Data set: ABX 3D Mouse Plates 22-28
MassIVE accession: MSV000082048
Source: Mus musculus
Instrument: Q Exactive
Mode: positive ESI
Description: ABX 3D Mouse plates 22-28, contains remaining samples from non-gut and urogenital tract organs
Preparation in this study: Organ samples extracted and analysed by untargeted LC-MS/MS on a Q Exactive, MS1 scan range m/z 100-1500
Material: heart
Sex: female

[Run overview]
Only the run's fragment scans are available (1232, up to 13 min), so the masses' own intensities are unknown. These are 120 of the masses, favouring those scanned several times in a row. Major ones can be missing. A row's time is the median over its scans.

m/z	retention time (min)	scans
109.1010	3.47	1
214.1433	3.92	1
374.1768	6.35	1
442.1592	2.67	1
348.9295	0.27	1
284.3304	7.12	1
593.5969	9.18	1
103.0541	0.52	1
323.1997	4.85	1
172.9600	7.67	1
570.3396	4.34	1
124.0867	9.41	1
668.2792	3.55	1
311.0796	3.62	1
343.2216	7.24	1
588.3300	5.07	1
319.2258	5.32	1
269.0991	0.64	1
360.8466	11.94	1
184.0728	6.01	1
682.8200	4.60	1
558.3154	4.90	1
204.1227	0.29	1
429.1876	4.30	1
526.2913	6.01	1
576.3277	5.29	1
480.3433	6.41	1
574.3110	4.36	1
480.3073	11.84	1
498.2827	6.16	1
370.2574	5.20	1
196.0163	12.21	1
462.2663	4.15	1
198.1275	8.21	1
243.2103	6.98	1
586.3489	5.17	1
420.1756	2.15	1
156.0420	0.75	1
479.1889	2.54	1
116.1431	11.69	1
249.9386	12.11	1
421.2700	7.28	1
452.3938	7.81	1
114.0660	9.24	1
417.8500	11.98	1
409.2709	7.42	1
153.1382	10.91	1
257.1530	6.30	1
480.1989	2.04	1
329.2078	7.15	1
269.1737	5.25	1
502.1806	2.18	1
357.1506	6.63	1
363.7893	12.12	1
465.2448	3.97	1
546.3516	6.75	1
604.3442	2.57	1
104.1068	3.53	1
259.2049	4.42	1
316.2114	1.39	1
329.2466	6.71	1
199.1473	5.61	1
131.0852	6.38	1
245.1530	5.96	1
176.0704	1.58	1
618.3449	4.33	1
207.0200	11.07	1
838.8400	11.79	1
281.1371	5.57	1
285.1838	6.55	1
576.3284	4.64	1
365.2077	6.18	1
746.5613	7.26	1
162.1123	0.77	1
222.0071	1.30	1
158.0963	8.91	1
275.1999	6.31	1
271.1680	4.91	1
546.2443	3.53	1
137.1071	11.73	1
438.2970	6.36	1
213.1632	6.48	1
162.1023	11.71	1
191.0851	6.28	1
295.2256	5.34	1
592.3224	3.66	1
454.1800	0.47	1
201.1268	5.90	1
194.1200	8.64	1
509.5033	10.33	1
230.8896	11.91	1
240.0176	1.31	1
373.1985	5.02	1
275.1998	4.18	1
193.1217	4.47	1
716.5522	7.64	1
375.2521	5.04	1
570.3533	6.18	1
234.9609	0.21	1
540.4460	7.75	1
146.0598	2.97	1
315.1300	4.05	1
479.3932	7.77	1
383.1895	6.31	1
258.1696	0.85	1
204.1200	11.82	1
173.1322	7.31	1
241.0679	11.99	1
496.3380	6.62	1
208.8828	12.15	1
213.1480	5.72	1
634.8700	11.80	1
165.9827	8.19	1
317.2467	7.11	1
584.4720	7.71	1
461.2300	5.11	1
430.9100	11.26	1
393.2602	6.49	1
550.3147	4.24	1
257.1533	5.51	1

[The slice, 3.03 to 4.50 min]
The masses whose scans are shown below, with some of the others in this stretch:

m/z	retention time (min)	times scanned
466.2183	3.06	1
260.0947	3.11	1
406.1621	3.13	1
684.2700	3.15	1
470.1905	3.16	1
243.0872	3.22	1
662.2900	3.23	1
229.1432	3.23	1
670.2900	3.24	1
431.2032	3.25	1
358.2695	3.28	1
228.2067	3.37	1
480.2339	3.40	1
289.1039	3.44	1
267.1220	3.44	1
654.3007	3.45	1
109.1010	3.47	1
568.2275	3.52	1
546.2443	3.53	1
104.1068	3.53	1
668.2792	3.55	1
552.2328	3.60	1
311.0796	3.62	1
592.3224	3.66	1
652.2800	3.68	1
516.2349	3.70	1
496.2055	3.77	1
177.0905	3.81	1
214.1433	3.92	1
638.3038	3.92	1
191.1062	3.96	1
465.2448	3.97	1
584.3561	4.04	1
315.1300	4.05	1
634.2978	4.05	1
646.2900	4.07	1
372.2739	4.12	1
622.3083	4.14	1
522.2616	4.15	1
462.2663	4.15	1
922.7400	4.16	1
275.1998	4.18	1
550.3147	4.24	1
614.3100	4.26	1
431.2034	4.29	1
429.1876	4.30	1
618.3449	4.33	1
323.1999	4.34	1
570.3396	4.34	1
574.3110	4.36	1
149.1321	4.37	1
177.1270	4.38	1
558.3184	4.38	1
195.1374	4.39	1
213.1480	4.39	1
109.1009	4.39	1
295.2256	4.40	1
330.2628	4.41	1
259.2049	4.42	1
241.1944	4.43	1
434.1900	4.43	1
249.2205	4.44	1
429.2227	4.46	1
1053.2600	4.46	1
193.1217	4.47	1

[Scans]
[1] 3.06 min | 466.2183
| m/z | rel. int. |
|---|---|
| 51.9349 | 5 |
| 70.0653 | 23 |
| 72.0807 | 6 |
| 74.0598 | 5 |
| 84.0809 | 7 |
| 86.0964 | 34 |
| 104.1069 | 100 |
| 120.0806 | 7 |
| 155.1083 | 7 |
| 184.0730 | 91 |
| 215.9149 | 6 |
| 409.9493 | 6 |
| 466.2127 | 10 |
Tentative composition C20H37NO9P+.
Annotated peaks: 184.0730 C5H15NO4P+; 120.0806 C8H10N+; 104.1069 C5H14NO+; 86.0964 C5H12N+; 84.0809 C5H10N+; 74.0598 C3H8NO+; 72.0807 C4H10N+; 70.0653 C4H8N+

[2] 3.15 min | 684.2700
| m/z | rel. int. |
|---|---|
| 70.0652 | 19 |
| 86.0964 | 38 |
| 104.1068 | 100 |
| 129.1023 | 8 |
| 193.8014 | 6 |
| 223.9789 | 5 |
Small ions: 129.1023 C6H13N2O+, 104.1068 C5H14NO+, 86.0964 C5H12N+, 70.0652 C4H8N+. Tentative formulas, best first: C29H42N5O14+ 0.12. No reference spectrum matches.

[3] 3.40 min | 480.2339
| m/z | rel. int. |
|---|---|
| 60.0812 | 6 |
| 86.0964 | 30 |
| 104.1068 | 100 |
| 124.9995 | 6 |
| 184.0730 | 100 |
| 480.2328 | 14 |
Tentative composition C21H39NO9P+.
Annotated peaks: 480.2328 precursor; 184.0730 C5H15NO4P+; 124.9995 C2H6O4P+; 104.1068 C5H14NO+; 86.0964 C5H12N+; 60.0812 C3H10N+

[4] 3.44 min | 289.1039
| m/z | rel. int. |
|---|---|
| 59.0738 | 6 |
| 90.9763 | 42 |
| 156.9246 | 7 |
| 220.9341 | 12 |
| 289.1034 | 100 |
Tentative composition C14H18NaO5+. Another ion of the same compound would help confirm this.

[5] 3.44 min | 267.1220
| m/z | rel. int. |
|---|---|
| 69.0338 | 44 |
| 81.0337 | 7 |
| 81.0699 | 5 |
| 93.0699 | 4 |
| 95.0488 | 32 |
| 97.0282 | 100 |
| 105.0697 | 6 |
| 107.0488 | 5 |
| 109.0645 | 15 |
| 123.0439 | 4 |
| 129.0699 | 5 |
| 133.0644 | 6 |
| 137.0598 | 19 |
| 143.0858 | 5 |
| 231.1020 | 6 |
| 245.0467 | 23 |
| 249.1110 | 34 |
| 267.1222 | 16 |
The ion is C14H19O5+.
Annotated peaks: 267.1222 precursor; 249.1110 C14H17O4+; 231.1020 C14H15O3+; 143.0858 C11H11+; 137.0598 C8H9O2+; 133.0644 C9H9O+; 129.0699 C10H9+; 123.0439 C7H7O2+; 109.0645 C7H9O+; 107.0488 C7H7O+; 105.0697 C8H9+; 97.0282 C5H5O2+; 95.0488 C6H7O+; 81.0699 C6H9+; 81.0337 C5H5O+; 69.0338 C4H5O+

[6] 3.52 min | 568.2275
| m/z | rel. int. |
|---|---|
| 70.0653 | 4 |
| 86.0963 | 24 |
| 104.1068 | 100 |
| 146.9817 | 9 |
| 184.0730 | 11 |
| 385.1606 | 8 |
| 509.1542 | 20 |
Mass differences fit C3H9N to 509.1542. Small ions: 104.1068 C5H14NO+, 86.0963 C5H12N+. Tentative formulas, best first: C29H34N3O9+ 0.18. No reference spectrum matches.

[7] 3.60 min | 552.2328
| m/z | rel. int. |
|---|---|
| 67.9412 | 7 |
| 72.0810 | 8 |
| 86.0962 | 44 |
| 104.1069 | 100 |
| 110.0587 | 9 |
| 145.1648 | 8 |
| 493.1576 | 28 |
Small ions: 104.1069 C5H14NO+, 86.0962 C5H12N+, 72.0810 C4H10N+. No confident formula. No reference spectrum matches.

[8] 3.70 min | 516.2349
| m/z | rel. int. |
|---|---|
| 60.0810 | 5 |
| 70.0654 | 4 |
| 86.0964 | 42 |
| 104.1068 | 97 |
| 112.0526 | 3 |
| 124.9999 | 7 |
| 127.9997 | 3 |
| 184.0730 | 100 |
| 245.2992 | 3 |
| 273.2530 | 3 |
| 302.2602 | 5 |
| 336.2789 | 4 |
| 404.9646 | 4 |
Tentative formulas, best first: C24H39NO9P+ 0.66. The first would be C24H38NO9P as [M+H]+. If C24H39NO9P+: assigned product ions: 184.0730 C5H15NO4P+, 124.9999 C2H6O4P+, 104.1068 C5H14NO+, 86.0964 C5H12N+, 70.0654 C4H8N+, 60.0810 C3H10N+. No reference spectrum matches.

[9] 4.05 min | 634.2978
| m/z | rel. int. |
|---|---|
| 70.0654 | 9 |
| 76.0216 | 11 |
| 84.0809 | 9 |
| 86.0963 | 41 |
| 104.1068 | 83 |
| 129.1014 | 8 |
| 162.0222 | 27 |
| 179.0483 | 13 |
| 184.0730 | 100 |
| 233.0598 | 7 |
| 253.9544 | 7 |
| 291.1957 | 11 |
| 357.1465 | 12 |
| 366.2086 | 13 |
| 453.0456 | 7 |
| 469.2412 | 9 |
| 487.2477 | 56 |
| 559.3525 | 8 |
Small ions: 104.1068 C5H14NO+, 86.0963 C5H12N+, 84.0809 C5H10N+, 70.0654 C4H8N+. No confident formula. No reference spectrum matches.

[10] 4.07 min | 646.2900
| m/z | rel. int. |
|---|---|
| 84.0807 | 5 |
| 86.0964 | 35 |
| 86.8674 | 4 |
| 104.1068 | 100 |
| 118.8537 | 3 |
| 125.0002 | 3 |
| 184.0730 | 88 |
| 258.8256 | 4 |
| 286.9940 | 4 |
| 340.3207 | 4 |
Small ions: 104.1068 C5H14NO+, 86.0964 C5H12N+, 84.0807 C5H10N+. No confident formula. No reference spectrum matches.

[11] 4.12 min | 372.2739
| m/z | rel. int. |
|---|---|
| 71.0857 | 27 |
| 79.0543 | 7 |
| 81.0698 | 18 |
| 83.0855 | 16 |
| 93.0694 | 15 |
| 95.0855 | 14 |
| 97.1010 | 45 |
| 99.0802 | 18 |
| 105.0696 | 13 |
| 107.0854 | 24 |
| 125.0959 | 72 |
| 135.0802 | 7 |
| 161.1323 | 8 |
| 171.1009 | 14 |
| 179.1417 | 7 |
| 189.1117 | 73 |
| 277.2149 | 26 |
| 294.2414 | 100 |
The ion is C20H38NO5+.
Annotated peaks: 294.2414 C18H32NO2+; 277.2149 C18H29O2+; 189.1117 C9H17O4+; 171.1009 C9H15O3+; 161.1323 C12H17+; 135.0802 C9H11O+; 125.0959 C8H13O+; 107.0854 C8H11+; 105.0696 C8H9+; 99.0802 C6H11O+; 97.1010 C7H13+; 95.0855 C7H11+; 93.0694 C7H9+; 83.0855 C6H11+; 81.0698 C6H9+; 79.0543 C6H7+; 71.0857 C5H11+

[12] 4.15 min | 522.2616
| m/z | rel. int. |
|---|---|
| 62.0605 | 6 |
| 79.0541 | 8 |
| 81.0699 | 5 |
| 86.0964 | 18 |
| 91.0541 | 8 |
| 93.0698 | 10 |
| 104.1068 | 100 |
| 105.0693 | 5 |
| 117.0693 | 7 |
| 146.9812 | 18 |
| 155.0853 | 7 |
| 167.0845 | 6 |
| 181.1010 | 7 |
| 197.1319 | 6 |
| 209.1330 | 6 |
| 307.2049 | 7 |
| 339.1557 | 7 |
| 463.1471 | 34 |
Small ions: 155.0853 C12H11+, 117.0693 C9H9+, 105.0693 C8H9+, 104.1068 C5H14NO+, 93.0698 C7H9+, 91.0541 C7H7+, 86.0964 C5H12N+, 79.0541 C6H7+, 62.0605 C2H8NO+. No confident formula. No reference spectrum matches.

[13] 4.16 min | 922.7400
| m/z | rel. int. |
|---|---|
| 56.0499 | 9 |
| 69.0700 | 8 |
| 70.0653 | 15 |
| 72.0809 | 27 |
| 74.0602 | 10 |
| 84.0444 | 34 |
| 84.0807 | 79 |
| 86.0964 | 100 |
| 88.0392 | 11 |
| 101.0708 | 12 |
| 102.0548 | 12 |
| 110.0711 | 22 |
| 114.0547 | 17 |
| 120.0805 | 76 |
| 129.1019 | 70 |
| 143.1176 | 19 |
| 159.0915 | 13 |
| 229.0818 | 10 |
Small ions: 159.0915 C10H11N2+, 143.1176 C7H15N2O+, 129.1019 C6H13N2O+, 120.0805 C8H10N+, 114.0547 C5H8NO2+, 110.0711 C5H8N3+, 102.0548 C4H8NO2+, 101.0708 C4H9N2O+, 88.0392 C3H6NO2+, 86.0964 C5H12N+, 84.0807 C5H10N+, 84.0444 C4H6NO+, 74.0602 C3H8NO+, 72.0809 C4H10N+, 70.0653 C4H8N+, 69.0700 C5H9+, 56.0499 C3H6N+. No confident formula. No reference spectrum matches.

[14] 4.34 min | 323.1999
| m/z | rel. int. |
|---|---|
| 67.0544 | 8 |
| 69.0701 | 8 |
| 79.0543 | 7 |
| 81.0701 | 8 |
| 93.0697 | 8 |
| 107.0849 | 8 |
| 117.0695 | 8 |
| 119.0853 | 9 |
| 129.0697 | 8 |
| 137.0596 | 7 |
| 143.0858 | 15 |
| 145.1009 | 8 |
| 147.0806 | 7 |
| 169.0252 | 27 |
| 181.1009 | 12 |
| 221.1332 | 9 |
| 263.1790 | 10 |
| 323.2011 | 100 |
Tentative composition C22H27O2+.
Annotated peaks: 323.2011 precursor; 263.1790 C20H23+; 181.1009 C14H13+; 147.0806 C10H11O+; 145.1009 C11H13+; 143.0858 C11H11+; 137.0596 C8H9O2+; 129.0697 C10H9+; 119.0853 C9H11+; 117.0695 C9H9+; 107.0849 C8H11+; 93.0697 C7H9+; 81.0701 C6H9+; 79.0543 C6H7+; 69.0701 C5H9+; 67.0544 C5H7+

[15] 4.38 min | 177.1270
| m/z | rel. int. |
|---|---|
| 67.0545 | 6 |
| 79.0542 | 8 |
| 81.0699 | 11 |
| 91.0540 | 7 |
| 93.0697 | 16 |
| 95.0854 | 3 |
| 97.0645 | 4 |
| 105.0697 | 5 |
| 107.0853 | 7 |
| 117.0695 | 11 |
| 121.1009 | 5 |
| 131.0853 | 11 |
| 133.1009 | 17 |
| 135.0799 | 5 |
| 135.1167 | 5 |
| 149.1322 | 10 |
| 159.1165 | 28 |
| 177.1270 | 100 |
The ion is C12H17O+.
Annotated peaks: 177.1270 precursor; 159.1165 C12H15+; 149.1322 C11H17+; 135.1167 C10H15+; 135.0799 C9H11O+; 133.1009 C10H13+; 131.0853 C10H11+; 121.1009 C9H13+; 117.0695 C9H9+; 107.0853 C8H11+; 105.0697 C8H9+; 97.0645 C6H9O+; 95.0854 C7H11+; 93.0697 C7H9+; 91.0540 C7H7+; 81.0699 C6H9+; 79.0542 C6H7+; 67.0545 C5H7+

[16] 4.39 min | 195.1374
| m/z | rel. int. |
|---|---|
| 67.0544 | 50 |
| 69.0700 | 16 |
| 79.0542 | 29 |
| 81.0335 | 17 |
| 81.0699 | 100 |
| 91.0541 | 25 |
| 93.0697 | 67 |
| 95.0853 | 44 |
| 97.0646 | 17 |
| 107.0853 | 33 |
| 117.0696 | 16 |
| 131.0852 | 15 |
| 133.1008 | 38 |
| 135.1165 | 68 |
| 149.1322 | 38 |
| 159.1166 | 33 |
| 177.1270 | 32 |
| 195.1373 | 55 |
The ion is C12H19O2+.
Annotated peaks: 195.1373 precursor; 177.1270 C12H17O+; 159.1166 C12H15+; 149.1322 C11H17+; 135.1165 C10H15+; 133.1008 C10H13+; 131.0852 C10H11+; 117.0696 C9H9+; 107.0853 C8H11+; 97.0646 C6H9O+; 95.0853 C7H11+; 93.0697 C7H9+; 91.0541 C7H7+; 81.0699 C6H9+; 81.0335 C5H5O+; 79.0542 C6H7+; 69.0700 C5H9+; 67.0544 C5H7+

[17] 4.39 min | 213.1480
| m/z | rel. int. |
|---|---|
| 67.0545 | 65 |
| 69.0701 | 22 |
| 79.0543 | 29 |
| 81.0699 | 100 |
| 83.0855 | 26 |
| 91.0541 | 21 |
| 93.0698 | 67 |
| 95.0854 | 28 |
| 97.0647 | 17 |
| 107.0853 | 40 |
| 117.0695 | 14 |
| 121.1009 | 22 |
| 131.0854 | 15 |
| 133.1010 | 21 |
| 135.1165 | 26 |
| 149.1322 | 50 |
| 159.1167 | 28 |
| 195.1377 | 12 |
The ion is C12H21O3+.
Annotated peaks: 195.1377 C12H19O2+; 159.1167 C12H15+; 149.1322 C11H17+; 135.1165 C10H15+; 133.1010 C10H13+; 131.0854 C10H11+; 121.1009 C9H13+; 117.0695 C9H9+; 107.0853 C8H11+; 97.0647 C6H9O+; 95.0854 C7H11+; 93.0698 C7H9+; 91.0541 C7H7+; 83.0855 C6H11+; 81.0699 C6H9+; 79.0543 C6H7+; 69.0701 C5H9+; 67.0545 C5H7+

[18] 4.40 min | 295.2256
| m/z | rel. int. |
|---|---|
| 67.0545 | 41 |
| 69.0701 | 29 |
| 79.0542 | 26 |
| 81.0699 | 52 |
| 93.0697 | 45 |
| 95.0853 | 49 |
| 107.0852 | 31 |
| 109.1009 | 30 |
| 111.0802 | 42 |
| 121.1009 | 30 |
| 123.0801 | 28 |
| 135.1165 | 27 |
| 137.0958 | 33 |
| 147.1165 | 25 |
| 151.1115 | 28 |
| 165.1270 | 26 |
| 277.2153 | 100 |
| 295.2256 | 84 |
The ion is C18H31O3+.
Annotated peaks: 295.2256 precursor; 277.2153 C18H29O2+; 165.1270 C11H17O+; 151.1115 C10H15O+; 147.1165 C11H15+; 137.0958 C9H13O+; 135.1165 C10H15+; 123.0801 C8H11O+; 121.1009 C9H13+; 111.0802 C7H11O+; 109.1009 C8H13+; 107.0852 C8H11+; 95.0853 C7H11+; 93.0697 C7H9+; 81.0699 C6H9+; 79.0542 C6H7+; 69.0701 C5H9+; 67.0545 C5H7+

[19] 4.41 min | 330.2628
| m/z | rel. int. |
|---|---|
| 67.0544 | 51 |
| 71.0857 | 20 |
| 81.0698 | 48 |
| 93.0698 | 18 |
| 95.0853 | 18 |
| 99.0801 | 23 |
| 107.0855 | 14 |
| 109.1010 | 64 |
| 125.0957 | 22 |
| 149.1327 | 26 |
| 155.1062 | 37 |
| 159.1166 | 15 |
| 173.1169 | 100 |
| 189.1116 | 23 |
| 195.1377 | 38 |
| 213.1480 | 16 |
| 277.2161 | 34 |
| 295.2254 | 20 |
C18H36NO4+; most likely C18H32O4 as [M+NH4]+. No structure assigned.
Annotated peaks: 295.2254 C18H31O3+; 277.2161 C18H29O2+; 213.1480 C12H21O3+; 189.1116 C9H17O4+; 173.1169 C9H17O3+; 159.1166 C12H15+; 155.1062 C9H15O2+; 149.1327 C11H17+; 125.0957 C8H13O+; 109.1010 C8H13+; 107.0855 C8H11+; 99.0801 C6H11O+; 95.0853 C7H11+; 93.0698 C7H9+; 81.0698 C6H9+; 71.0857 C5H11+; 67.0544 C5H7+

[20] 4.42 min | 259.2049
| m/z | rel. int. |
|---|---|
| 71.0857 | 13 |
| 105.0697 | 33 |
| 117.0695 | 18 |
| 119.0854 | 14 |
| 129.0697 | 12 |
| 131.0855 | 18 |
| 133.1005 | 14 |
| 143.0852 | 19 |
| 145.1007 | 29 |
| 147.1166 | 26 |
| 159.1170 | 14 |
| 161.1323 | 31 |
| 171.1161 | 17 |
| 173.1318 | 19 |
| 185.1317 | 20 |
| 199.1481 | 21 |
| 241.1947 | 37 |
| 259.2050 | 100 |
The ion is C18H27O+. Class: Fatty Acyls.
Annotated peaks: 259.2050 precursor; 241.1947 C18H25+; 199.1481 C15H19+; 185.1317 C14H17+; 173.1318 C13H17+; 171.1161 C13H15+; 161.1323 C12H17+; 159.1170 C12H15+; 147.1166 C11H15+; 145.1007 C11H13+; 143.0852 C11H11+; 133.1005 C10H13+; 131.0855 C10H11+; 129.0697 C10H9+; 119.0854 C9H11+; 117.0695 C9H9+; 105.0697 C8H9+; 71.0857 C5H11+

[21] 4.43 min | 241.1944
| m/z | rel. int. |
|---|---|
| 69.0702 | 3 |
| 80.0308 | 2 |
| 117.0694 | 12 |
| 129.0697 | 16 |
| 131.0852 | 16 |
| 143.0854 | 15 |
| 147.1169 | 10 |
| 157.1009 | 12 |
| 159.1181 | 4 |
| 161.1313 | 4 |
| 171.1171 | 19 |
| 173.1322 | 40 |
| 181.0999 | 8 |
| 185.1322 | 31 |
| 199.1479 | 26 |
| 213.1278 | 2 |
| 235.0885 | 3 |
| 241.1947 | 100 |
The ion is C18H25+.
Annotated peaks: 241.1947 precursor; 199.1479 C15H19+; 185.1322 C14H17+; 173.1322 C13H17+; 171.1171 C13H15+; 161.1313 C12H17+; 157.1009 C12H13+; 147.1169 C11H15+; 143.0854 C11H11+; 131.0852 C10H11+; 129.0697 C10H9+; 117.0694 C9H9+; 69.0702 C5H9+

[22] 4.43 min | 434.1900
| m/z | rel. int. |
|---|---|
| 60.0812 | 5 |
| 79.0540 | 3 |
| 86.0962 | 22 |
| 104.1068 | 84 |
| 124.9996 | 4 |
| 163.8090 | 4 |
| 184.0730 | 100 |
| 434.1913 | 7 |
Small ions: 104.1068 C5H14NO+, 86.0962 C5H12N+. No confident formula. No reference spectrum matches.

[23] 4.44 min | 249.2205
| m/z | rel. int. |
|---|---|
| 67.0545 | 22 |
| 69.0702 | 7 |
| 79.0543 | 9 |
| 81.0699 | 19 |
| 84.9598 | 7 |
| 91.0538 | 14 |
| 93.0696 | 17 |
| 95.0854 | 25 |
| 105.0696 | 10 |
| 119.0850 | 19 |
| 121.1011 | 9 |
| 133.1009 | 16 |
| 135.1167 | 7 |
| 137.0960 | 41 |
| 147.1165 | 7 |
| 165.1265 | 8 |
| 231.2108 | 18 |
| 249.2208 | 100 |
The ion is C17H29O+.
Annotated peaks: 249.2208 precursor; 231.2108 C17H27+; 165.1265 C11H17O+; 147.1165 C11H15+; 137.0960 C9H13O+; 135.1167 C10H15+; 133.1009 C10H13+; 121.1011 C9H13+; 119.0850 C9H11+; 105.0696 C8H9+; 95.0854 C7H11+; 93.0696 C7H9+; 91.0538 C7H7+; 81.0699 C6H9+; 79.0543 C6H7+; 69.0702 C5H9+; 67.0545 C5H7+

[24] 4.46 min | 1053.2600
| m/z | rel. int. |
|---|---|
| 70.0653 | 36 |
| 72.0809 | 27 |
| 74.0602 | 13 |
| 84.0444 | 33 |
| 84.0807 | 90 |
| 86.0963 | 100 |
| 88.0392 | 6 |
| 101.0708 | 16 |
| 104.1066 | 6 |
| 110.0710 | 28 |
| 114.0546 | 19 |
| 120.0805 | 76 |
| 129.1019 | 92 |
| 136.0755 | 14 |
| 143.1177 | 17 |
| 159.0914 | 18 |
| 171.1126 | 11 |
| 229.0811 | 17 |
Small ions: 171.1126 C8H15N2O2+, 159.0914 C10H11N2+, 143.1177 C7H15N2O+, 136.0755 C8H10NO+, 129.1019 C6H13N2O+, 120.0805 C8H10N+, 114.0546 C5H8NO2+, 110.0710 C5H8N3+, 104.1066 C5H14NO+, 101.0708 C4H9N2O+, 88.0392 C3H6NO2+, 86.0963 C5H12N+, 84.0807 C5H10N+, 84.0444 C4H6NO+, 74.0602 C3H8NO+, 72.0809 C4H10N+, 70.0653 C4H8N+. No confident formula. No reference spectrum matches.

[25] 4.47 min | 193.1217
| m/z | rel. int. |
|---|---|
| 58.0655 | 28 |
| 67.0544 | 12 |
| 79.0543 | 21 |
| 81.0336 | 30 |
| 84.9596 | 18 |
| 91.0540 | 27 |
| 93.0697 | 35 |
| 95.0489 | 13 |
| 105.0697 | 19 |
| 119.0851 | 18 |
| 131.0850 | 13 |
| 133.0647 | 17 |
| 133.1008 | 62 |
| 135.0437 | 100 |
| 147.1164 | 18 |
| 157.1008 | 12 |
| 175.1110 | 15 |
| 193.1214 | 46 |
The ion is C12H17O2+.
Chance of each structure for C12H18O3 [M+H-H2O]+: 0.26 2-furan-octanoic acid, O=C(O)CCCCCCCc1ccco1; 0.05 Jasmonic acid, CCC=CCC1C(=O)CCC1CC(=O)O; 0.69 not listed
Annotated peaks: 193.1214 precursor; 175.1110 C12H15O+; 157.1008 C12H13+; 147.1164 C11H15+; 135.0437 C8H7O2+; 133.1008 C10H13+; 133.0647 C9H9O+; 131.0850 C10H11+; 119.0851 C9H11+; 105.0697 C8H9+; 95.0489 C6H7O+; 93.0697 C7H9+; 91.0540 C7H7+; 81.0336 C5H5O+; 79.0543 C6H7+; 67.0544 C5H7+

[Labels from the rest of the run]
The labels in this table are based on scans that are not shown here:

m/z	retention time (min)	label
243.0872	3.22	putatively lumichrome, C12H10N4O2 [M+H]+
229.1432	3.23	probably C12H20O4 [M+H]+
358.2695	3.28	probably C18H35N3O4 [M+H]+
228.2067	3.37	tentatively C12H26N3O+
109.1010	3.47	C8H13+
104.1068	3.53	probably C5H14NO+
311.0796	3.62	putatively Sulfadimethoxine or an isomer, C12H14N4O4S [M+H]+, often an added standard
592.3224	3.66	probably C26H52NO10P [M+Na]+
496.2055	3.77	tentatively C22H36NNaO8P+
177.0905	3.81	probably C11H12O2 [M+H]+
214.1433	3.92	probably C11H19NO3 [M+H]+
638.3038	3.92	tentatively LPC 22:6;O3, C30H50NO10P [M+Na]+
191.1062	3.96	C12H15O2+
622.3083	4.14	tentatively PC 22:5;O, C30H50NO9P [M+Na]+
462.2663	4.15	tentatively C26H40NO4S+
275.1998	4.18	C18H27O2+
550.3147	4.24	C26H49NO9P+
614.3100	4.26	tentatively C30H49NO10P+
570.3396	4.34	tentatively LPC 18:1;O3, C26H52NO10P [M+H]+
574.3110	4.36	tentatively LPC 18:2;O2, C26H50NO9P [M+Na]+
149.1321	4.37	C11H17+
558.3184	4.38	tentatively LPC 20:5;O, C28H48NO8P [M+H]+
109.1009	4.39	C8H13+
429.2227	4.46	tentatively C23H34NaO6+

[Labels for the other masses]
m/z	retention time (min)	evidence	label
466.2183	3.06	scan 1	tentatively C20H37NO9P+
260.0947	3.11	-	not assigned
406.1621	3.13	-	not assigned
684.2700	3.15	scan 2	not assigned
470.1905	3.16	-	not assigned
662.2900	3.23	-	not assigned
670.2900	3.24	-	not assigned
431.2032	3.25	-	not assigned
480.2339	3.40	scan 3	tentatively C21H39NO9P+
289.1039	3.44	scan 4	tentatively C14H18NaO5+
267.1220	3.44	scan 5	C14H19O5+
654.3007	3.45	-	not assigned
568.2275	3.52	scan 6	not assigned
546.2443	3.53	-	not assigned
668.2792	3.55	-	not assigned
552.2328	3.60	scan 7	not assigned
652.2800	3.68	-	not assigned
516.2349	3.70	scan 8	not assigned
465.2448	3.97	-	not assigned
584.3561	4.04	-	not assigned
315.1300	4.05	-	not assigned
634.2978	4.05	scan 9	not assigned
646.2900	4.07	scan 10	not assigned
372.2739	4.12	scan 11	C20H38NO5+
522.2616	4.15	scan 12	not assigned
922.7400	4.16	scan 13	not assigned
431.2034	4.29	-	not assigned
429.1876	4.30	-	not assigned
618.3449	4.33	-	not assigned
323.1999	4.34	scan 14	tentatively C22H27O2+
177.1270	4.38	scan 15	C12H17O+
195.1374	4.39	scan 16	C12H19O2+
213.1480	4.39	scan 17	C12H21O3+
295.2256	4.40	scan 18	C18H31O3+
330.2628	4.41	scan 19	probably C18H32O4 [M+NH4]+
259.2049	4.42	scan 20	C18H27O+
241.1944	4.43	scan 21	C18H25+
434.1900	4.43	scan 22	not assigned
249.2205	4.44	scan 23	C17H29O+
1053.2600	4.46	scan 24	not assigned
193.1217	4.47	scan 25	C12H17O2+